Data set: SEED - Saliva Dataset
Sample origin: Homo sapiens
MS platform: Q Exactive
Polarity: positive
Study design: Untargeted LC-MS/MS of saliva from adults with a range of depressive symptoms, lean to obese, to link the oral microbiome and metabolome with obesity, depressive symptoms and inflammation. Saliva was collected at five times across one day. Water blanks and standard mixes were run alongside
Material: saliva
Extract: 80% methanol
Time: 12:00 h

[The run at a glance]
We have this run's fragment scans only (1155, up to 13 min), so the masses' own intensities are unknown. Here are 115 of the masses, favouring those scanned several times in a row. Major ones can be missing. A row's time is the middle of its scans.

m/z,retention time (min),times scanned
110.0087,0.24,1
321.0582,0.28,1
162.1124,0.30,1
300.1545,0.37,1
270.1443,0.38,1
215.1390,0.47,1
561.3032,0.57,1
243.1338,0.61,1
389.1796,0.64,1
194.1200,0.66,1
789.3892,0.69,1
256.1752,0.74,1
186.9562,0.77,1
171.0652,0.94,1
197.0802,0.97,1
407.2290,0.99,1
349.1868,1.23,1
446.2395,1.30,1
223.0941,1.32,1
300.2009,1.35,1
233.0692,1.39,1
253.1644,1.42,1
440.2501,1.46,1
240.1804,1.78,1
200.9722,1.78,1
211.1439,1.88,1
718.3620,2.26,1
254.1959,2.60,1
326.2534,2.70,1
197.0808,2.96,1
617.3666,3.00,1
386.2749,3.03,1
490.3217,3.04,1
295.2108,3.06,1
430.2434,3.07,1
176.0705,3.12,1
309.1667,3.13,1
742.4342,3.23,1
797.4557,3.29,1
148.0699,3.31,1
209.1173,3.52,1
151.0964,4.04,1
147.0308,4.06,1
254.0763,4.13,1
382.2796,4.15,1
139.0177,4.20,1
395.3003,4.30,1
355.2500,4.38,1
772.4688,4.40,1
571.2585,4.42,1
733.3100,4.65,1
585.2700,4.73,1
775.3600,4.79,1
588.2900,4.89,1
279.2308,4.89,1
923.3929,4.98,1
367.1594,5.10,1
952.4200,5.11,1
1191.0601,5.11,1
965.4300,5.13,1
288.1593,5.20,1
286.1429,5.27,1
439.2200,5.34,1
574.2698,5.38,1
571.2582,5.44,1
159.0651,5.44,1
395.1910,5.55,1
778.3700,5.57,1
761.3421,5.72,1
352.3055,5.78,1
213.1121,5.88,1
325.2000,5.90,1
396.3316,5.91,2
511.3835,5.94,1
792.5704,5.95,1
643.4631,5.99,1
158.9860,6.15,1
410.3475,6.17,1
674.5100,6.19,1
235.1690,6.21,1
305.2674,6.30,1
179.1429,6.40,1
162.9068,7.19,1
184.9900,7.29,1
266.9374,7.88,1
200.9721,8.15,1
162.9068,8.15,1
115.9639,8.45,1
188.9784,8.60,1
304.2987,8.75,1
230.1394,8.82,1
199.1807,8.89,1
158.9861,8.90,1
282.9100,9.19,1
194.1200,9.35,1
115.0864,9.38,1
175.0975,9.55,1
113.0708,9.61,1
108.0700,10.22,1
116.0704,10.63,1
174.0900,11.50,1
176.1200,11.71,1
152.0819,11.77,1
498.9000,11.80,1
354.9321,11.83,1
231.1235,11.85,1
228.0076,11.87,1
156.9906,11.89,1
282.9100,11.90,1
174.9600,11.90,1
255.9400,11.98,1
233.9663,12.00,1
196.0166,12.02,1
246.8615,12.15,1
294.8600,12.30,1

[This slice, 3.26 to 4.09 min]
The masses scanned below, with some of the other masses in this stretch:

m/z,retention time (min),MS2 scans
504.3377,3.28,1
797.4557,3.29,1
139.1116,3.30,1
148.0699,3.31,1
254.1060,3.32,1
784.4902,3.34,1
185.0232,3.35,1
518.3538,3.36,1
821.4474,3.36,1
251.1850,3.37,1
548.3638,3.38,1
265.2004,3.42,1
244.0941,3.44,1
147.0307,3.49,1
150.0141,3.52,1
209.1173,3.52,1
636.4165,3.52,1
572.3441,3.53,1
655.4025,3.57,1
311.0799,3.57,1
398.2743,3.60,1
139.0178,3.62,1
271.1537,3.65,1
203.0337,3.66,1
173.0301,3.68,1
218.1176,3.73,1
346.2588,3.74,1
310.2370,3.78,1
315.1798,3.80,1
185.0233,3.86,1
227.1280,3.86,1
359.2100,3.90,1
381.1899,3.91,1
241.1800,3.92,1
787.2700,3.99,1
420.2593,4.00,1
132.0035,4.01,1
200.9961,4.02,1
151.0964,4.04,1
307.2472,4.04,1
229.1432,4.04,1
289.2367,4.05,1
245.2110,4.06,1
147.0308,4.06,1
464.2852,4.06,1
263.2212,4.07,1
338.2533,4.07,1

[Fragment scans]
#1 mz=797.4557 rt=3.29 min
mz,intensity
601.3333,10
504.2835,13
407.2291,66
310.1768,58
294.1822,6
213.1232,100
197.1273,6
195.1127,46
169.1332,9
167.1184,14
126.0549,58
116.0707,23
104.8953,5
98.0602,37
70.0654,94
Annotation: Ion C40H61N8O9+, likely [M+H]+ of C40H60N8O9; structure open. Estimated probability 0.83. Class: Carboxylic acids and derivatives.
Peaks:
  70.0654 C4H8N+
  98.0602 C5H8NO+
  116.0707 C5H10NO2+
  126.0549 C6H8NO2+
  167.1184 C9H15N2O+
  169.1332 C9H17N2O+
  195.1127 C10H15N2O2+
  213.1232 C10H17N2O3+
  601.3333 C30H45N6O7+ (C10H16N2O2 lost)

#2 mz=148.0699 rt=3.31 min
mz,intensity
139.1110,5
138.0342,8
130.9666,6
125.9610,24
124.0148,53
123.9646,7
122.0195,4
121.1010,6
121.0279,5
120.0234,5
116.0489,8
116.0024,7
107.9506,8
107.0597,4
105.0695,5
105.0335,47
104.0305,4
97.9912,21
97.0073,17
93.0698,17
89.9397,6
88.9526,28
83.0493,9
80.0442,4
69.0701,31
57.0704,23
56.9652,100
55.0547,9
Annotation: No confident match or formula.

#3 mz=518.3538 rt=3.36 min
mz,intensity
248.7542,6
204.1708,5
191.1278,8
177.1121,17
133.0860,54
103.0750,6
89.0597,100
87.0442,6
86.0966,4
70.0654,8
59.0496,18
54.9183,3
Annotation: Ion C23H52NO11+, likely [M+NH4]+ of C23H48O11; structure open. Estimated probability 0.96. Class: Organooxygen compounds.
Peaks:
  59.0496 C3H7O+
  87.0442 C4H7O2+
  89.0597 C4H9O2+
  103.0750 C5H11O2+
  133.0860 C6H13O3+
  177.1121 C8H17O4+
  191.1278 C9H19O4+

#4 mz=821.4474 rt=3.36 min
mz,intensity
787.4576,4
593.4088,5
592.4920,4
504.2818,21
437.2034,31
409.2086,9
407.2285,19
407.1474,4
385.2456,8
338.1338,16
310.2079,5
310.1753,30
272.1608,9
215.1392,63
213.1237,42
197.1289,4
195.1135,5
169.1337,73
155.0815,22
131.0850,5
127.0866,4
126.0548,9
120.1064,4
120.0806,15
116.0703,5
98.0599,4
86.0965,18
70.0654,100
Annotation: Low-mass fragments fit 169.1337 C9H17N2O+, 155.0815 C7H11N2O2+, 131.0850 C10H11+, 126.0548 C6H8NO2+, 120.0806 C8H10N+, 86.0965 C5H12N+, 70.0654 C4H8N+. Commonly read as 86.0965 (leucine or isoleucine immonium), 70.0654 (proline immonium), though other structures fit.

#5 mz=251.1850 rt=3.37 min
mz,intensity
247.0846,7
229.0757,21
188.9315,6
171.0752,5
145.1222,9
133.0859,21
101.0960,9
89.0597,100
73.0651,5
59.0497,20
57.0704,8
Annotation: [M+H]+ of C12H26O5. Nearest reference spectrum Tetraethyleneglycol monobutyl ether, C(COCCOCCCC)OCCOCCO; the fit is partial, so an isomer is as likely.
Peaks:
  57.0704 C4H9+ (C8H18O5 lost)
  59.0497 C3H7O+ (C9H20O4 lost)
  73.0651 C4H9O+ (C8H18O4 lost)
  89.0597 C4H9O2+ (C8H18O3 lost)
  101.0960 C6H13O+ (C6H14O4 lost)
  133.0859 C6H13O3+ (C6H14O2 lost)
  145.1222 C8H17O2+ (C4H10O3 lost)

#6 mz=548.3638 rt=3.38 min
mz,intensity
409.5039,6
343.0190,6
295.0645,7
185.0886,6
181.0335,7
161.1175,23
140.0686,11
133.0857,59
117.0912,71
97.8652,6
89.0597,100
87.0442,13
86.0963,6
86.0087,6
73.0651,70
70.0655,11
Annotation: Ion C24H54NO12+, likely [M+NH4]+ of C24H50O12; structure open. Estimated probability 0.97.
Possible structures for C24H50O12 [M+NH4]+ (probability):
  CCOCCOCCOCCOCCOCCOCCOCCOCCOCCOCCOCCO (in silico) (0.20)
  CCC(O)COCCOCCOCCOCCOCCOCCOCCOCCOCCOCCO (0.03)
  none of these (0.77)
Peaks:
  73.0651 C4H9O+
  87.0442 C4H7O2+
  89.0597 C4H9O2+
  117.0912 C6H13O2+
  133.0857 C6H13O3+
  161.1175 C8H17O3+
  181.0335 C5H9O7+

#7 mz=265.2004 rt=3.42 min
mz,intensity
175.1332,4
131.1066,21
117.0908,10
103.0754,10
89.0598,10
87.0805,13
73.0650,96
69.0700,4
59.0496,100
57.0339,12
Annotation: Ion C13H29O5+, likely [M+H]+ of C13H28O5; structure open. Estimated probability 0.99. Class: Organooxygen compounds.
Possible structures for C13H28O5 [M+H]+ (probability):
  3-[3-[3-(3-methoxypropoxy)propoxy]propoxy]propan-1-ol, COCCCOCCCOCCCOCCCO (0.14)
  CCOCCOCCCOCCCOCCCO (in silico) (0.05)
  none of these (0.81)
Peaks:
  57.0339 C3H5O+
  59.0496 C3H7O+
  73.0650 C4H9O+ (C9H20O4 lost)
  87.0805 C5H11O+ (C8H18O4 lost)
  89.0598 C4H9O2+ (C9H20O3 lost)
  103.0754 C5H11O2+ (C8H18O3 lost)
  117.0908 C6H13O2+ (C7H16O3 lost)
  131.1066 C7H15O2+ (C6H14O3 lost)

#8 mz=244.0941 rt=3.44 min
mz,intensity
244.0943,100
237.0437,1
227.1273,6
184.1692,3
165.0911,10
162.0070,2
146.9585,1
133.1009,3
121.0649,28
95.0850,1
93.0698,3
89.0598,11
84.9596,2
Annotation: Ion formula probably C12H15NNaO3+. This ion alone may not settle the call. Estimated probability 0.86.
Peaks:
  93.0698 C7H9+ (C5H6NNaO3 lost)
  95.0850 C7H11+ (C5H4NNaO3 lost)
  121.0649 C8H9O+ (C4H6NNaO2 lost)
  133.1009 C10H13+ (C2H2NNaO3 lost)
  165.0911 C10H13O2+ (C2H2NNaO lost)
  244.0943 C12H15NNaO3+ (precursor)

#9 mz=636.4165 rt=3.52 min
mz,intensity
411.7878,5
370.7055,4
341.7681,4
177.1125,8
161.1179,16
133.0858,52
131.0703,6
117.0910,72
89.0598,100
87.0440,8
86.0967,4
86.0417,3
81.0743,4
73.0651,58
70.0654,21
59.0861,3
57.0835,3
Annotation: Composition C28H62NO14+; not identified further. Estimated probability 0.91. Class: Organooxygen compounds.
Peaks:
  73.0651 C4H9O+
  87.0440 C4H7O2+
  89.0598 C4H9O2+
  117.0910 C6H13O2+
  131.0703 C6H11O3+
  133.0858 C6H13O3+
  161.1179 C8H17O3+
  177.1125 C8H17O4+

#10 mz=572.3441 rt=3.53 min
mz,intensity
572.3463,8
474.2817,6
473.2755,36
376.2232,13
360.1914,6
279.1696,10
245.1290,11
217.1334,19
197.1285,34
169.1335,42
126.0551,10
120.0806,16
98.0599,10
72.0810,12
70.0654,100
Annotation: Tentatively CC(C)CC(NC(=O)C(Cc1ccccc1)NC(=O)C1CCCN1C(=O)C1CCCN1C(=O)C(N)C(C)C)C(=O)O or a related isomer (C30H45N5O6, [M+H]+). Estimated probability 0.61. Class: Polypeptides.
Peaks:
  70.0654 C4H8N+
  72.0810 C4H10N+
  98.0599 C5H8NO+
  120.0806 C8H10N+
  126.0551 C6H8NO2+
  169.1335 C9H17N2O+
  197.1285 C10H17N2O2+
  217.1334 C13H17N2O+
  245.1290 C14H17N2O2+
  279.1696 C15H23N2O3+
  360.1914 C19H26N3O4+
  376.2232 C20H30N3O4+ (C10H16N2O2 lost)
  473.2755 C25H37N4O5+ (C5H9NO lost)
  572.3463 C30H46N5O6+ (precursor)

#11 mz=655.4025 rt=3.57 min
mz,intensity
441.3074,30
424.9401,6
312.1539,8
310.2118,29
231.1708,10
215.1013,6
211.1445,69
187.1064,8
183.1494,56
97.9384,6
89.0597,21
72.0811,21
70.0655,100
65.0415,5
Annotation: Ion C31H55N6O9+, likely [M+H]+ of C31H54N6O9; structure open. Estimated probability 0.99.
Peaks:
  70.0655 C4H8N+
  72.0811 C4H10N+
  183.1494 C10H19N2O+
  211.1445 C11H19N2O2+
  231.1708 C11H23N2O3+
  310.2118 C16H28N3O3+

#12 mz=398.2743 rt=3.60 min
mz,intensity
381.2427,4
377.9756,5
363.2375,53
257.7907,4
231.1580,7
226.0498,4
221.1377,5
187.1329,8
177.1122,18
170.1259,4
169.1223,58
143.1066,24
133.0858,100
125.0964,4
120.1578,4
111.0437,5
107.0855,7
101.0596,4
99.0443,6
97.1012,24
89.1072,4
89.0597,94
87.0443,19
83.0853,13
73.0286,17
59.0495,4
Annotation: Ion C18H40NO8+, likely [M+NH4]+ of C18H36O8; structure open. Estimated probability 0.99.
Peaks:
  59.0495 C3H7O+
  73.0286 C3H5O2+
  83.0853 C6H11+
  87.0443 C4H7O2+
  89.0597 C4H9O2+
  97.1012 C7H13+
  99.0443 C5H7O2+
  101.0596 C5H9O2+
  107.0855 C8H11+
  111.0437 C6H7O2+
  133.0858 C6H13O3+
  143.1066 C8H15O2+
  169.1223 C10H17O2+
  177.1122 C8H17O4+
  187.1329 C10H19O3+
  221.1377 C10H21O5+ (C8H19NO3 lost)
  363.2375 C18H35O7+ (H2O + NH3 lost)

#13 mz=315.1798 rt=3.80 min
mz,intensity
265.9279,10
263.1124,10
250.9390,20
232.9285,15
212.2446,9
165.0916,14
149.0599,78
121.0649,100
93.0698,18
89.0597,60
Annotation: Likely 2-[2-[2-[2-(2-phenoxyethoxy)ethoxy]ethoxy]ethoxy]ethanol, OCCOCCOCCOCCOCCOc1ccccc1 (C16H26O6, [M+H]+). Estimated probability 0.71. Class: Phenol ethers.
Possible structures for C16H26O6 [M+H]+ (probability):
  2-[2-[2-[2-(2-phenoxyethoxy)ethoxy]ethoxy]ethoxy]ethanol, OCCOCCOCCOCCOCCOc1ccccc1 (0.71)
  none of these (0.29)
Peaks:
  89.0597 C4H9O2+
  93.0698 C7H9+
  121.0649 C8H9O+ (C8H18O5 lost)
  149.0599 C9H9O2+
  165.0916 C10H13O2+ (C6H14O4 lost)

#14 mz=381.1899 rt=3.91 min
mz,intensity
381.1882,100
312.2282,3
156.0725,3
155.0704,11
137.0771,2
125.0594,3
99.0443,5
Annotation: Tentative formulas, best first: C20H29O7+ 0.27. Low-mass fragments fit 155.0704 C8H11O3+, 125.0594 C7H9O2+, 99.0443 C5H7O2+.

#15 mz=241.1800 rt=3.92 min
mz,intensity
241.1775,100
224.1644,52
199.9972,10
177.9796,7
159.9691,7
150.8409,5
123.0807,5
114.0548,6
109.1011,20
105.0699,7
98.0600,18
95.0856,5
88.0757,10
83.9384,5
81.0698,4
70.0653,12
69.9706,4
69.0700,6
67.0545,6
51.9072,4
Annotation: Low-mass fragments fit 123.0807 C8H11O+, 109.1011 C8H13+, 95.0856 C7H11+, 81.0698 C6H9+, 69.0700 C5H9+, 67.0545 C5H7+.

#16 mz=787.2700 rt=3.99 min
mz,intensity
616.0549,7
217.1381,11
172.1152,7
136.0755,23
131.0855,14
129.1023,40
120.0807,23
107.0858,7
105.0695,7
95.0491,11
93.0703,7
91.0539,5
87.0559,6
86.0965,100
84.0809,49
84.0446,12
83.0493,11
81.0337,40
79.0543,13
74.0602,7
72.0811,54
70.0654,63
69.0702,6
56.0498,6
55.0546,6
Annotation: Low-mass fragments fit 136.0755 C8H10NO+, 131.0855 C10H11+, 129.1023 C6H13N2O+, 120.0807 C8H10N+, 107.0858 C8H11+, 105.0695 C8H9+, 95.0491 C6H7O+, 93.0703 C7H9+, 91.0539 C7H7+, 87.0559 C3H7N2O+, 86.0965 C5H12N+, 84.0809 C5H10N+, 84.0446 C4H6NO+, 83.0493 C5H7O+, 81.0337 C5H5O+, 79.0543 C6H7+, 74.0602 C3H8NO+, 72.0811 C4H10N+, 70.0654 C4H8N+, 69.0702 C5H9+, 56.0498 C3H6N+, 55.0546 C4H7+. Commonly read as 136.0755 (tyrosine immonium), 120.0807 (phenylalanine immonium), 86.0965 (leucine or isoleucine immonium), though other structures fit.

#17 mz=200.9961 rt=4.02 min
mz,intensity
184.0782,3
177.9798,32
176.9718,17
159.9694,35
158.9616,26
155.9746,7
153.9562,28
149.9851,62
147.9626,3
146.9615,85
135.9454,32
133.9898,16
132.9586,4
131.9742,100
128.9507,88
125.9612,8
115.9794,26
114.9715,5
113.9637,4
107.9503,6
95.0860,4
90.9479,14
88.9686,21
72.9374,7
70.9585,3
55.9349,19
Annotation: Reads as inorganic or metal-containing ion. Estimated probability 0.80.

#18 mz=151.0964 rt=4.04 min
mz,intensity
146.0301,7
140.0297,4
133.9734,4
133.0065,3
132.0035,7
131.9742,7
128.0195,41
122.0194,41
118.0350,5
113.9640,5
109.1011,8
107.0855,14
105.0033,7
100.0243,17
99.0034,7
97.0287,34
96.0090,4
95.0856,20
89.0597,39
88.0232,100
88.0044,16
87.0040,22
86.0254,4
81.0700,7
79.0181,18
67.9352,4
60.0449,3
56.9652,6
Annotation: Ion formula probably C6H15O4+. This spectrum alone may not be enough to confirm it. Some main peaks are unassigned, so the spectrum may be mixed.

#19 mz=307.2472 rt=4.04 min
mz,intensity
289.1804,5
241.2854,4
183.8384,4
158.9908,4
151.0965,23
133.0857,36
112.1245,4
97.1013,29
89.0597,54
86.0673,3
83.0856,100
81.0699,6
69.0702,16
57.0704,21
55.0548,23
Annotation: Ion C16H35O5+, likely [M+H]+ of C16H34O5; structure open. Estimated probability 0.92.
Possible structures for C16H34O5 [M+H]+ (probability):
  10-[2-[2-(2-hydroxyethoxy)ethoxy]ethoxy]decan-1-ol, OCCCCCCCCCCOCCOCCOCCO (in silico) (0.13)
  none of these (0.87)
Peaks:
  55.0548 C4H7+
  57.0704 C4H9+
  69.0702 C5H9+
  81.0699 C6H9+
  83.0856 C6H11+
  89.0597 C4H9O2+
  97.1013 C7H13+
  133.0857 C6H13O3+ (C10H22O2 lost)
  151.0965 C6H15O4+ (C10H20O lost)

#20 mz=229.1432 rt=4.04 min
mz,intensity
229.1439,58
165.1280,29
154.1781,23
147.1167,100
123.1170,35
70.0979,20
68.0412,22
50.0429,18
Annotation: Ion formula probably C12H21O4+. Estimated probability 0.88.
Possible structures for C12H20O4 [M+H]+ (probability):
  5-Heptyltetrahydro-2-oxo-3-furancarboxylic acid, CCCCCCCC1CC(C(=O)O)C(=O)O1 (0.12)
  CC12CCCC(O)C1(O)CC(C(=O)O)CC2 (0.03)
  none of these (0.85)
Peaks:
  123.1170 C9H15+ (C3H6O4 lost)
  147.1167 C11H15+
  165.1280 C11H17O+ (CH2O2 + H2O lost)
  229.1439 C12H21O4+ (precursor)

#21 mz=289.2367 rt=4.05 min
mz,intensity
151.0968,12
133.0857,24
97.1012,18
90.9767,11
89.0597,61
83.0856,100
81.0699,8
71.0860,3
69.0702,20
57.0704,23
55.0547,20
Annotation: Appears at about the same time as scan 19, and together they fit one molecule, C16H34O5, as [M+H]+ there and [M+H-H2O]+ here. So this ion is probably C16H33O4+.
Possible structures for C16H32O4 [M+H]+ (probability):
  CC1CCC(C(C)C)C(OCCOCCOCCO)C1 (0.39)
  2-[2-[2-[(E)-dec-5-enoxy]ethoxy]ethoxy]ethanol, CCCCC=CCCCCOCCOCCOCCO (0.11)
  none of these (0.50)
Peaks:
  55.0547 C4H7+
  57.0704 C4H9+
  69.0702 C5H9+
  81.0699 C6H9+
  83.0856 C6H11+
  97.1012 C7H13+ (C9H20O4 lost)
  151.0968 C6H15O4+ (C10H18 lost)

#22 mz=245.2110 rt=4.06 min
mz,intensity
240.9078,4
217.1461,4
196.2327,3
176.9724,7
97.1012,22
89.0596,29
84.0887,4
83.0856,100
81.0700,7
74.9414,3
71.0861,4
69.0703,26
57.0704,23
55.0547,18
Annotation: Ion C14H29O3+, likely [M+H]+ of C14H28O3; structure open. Estimated probability 0.98. Class: Prenol lipids.
Possible structures for C14H28O3 [M+H]+ (probability):
  CC1CCC(C(C)C)C(OCC(C)(O)CO)C1 (0.41)
  10-hydroxydecyl 2-methylpropanoate, CC(C)C(=O)OCCCCCCCCCCO (0.10)
  none of these (0.49)
Peaks:
  55.0547 C4H7+ (C10H22O3 lost)
  57.0704 C4H9+ (C10H20O3 lost)
  69.0703 C5H9+ (C9H20O3 lost)
  81.0700 C6H9+
  83.0856 C6H11+ (C8H18O3 lost)
  97.1012 C7H13+ (C7H16O3 lost)

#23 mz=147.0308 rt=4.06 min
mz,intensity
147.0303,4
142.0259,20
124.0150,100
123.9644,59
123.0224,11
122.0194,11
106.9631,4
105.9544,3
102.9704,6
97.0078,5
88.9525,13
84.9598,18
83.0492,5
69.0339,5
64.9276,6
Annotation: Low-mass fragments fit 83.0492 C5H7O+, 69.0339 C4H5O+.

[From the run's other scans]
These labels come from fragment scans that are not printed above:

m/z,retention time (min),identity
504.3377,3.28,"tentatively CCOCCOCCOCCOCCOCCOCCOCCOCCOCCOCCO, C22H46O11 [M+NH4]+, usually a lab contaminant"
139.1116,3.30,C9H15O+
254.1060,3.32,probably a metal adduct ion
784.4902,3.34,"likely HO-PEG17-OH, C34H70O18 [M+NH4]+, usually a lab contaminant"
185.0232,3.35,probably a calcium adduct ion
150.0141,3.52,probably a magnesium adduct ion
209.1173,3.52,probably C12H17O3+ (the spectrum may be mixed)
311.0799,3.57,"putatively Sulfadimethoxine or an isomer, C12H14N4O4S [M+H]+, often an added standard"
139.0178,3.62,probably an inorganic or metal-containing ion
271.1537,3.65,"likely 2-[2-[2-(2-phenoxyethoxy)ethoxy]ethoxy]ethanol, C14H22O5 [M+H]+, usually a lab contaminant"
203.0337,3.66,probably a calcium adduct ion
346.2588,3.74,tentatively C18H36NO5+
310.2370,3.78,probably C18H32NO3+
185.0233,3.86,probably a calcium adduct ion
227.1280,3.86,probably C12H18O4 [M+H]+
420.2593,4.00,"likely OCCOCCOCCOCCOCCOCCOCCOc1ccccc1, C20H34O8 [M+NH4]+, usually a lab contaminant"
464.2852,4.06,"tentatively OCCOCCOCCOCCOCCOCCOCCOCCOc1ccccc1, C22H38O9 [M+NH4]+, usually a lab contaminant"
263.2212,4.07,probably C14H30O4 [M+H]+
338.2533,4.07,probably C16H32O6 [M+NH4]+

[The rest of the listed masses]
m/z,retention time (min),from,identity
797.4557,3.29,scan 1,probably C40H60N8O9 [M+H]+
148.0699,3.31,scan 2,not assigned
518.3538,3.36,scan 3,probably C23H48O11 [M+NH4]+
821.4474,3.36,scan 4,not assigned
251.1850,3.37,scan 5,"tentatively Tetraethyleneglycol monobutyl ether or an isomer, C12H26O5 [M+H]+, usually a lab contaminant"
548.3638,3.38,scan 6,"probably C24H50O12 [M+NH4]+, in a PEG-type series, so probably a contaminant"
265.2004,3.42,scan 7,probably C13H28O5 [M+H]+
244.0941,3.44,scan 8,tentatively C12H15NNaO3+
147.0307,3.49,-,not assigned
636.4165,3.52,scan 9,C28H62NO14+
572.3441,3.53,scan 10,"tentatively CC(C)CC(NC(=O)C(Cc1ccccc1)NC(=O)C1CCCN1C(=O)C1CCCN1C(=O)C(N)C(C)C)C(=O)O or an isomer, C30H45N5O6 [M+H]+"
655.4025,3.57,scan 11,probably C31H54N6O9 [M+H]+
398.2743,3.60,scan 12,probably C18H36O8 [M+NH4]+
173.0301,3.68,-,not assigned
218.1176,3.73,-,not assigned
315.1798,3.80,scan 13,"likely 2-[2-[2-[2-(2-phenoxyethoxy)ethoxy]ethoxy]ethoxy]ethanol, C16H26O6 [M+H]+, usually a lab contaminant"
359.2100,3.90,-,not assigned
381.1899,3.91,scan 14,not assigned
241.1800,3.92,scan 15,not assigned
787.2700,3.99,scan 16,not assigned
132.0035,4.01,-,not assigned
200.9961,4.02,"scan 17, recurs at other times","probably an inorganic or metal-containing ion (perhaps background, or a peak's tail)"
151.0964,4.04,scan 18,tentatively C6H15O4+ (the spectrum may be mixed)
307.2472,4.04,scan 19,probably C16H34O5 [M+H]+
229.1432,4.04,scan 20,tentatively C12H21O4+
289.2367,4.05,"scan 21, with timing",probably [M+H-H2O]+ of the molecule that gives 307.2472 (C16H34O5)
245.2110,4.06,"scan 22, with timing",probably [M+H-H2O]+ of the molecule that gives 263.2212 (C14H30O4)
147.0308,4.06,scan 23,not assigned

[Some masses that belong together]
- At 4.04 min, 2 masses probably come from one molecule, C16H34O5: 307.2472 [M+H]+ and 289.2367 [M+H-H2O]+.
- At 4.07 min, 2 masses probably come from one molecule, C14H30O4: 263.2212 [M+H]+ and 245.2110 [M+H-H2O]+.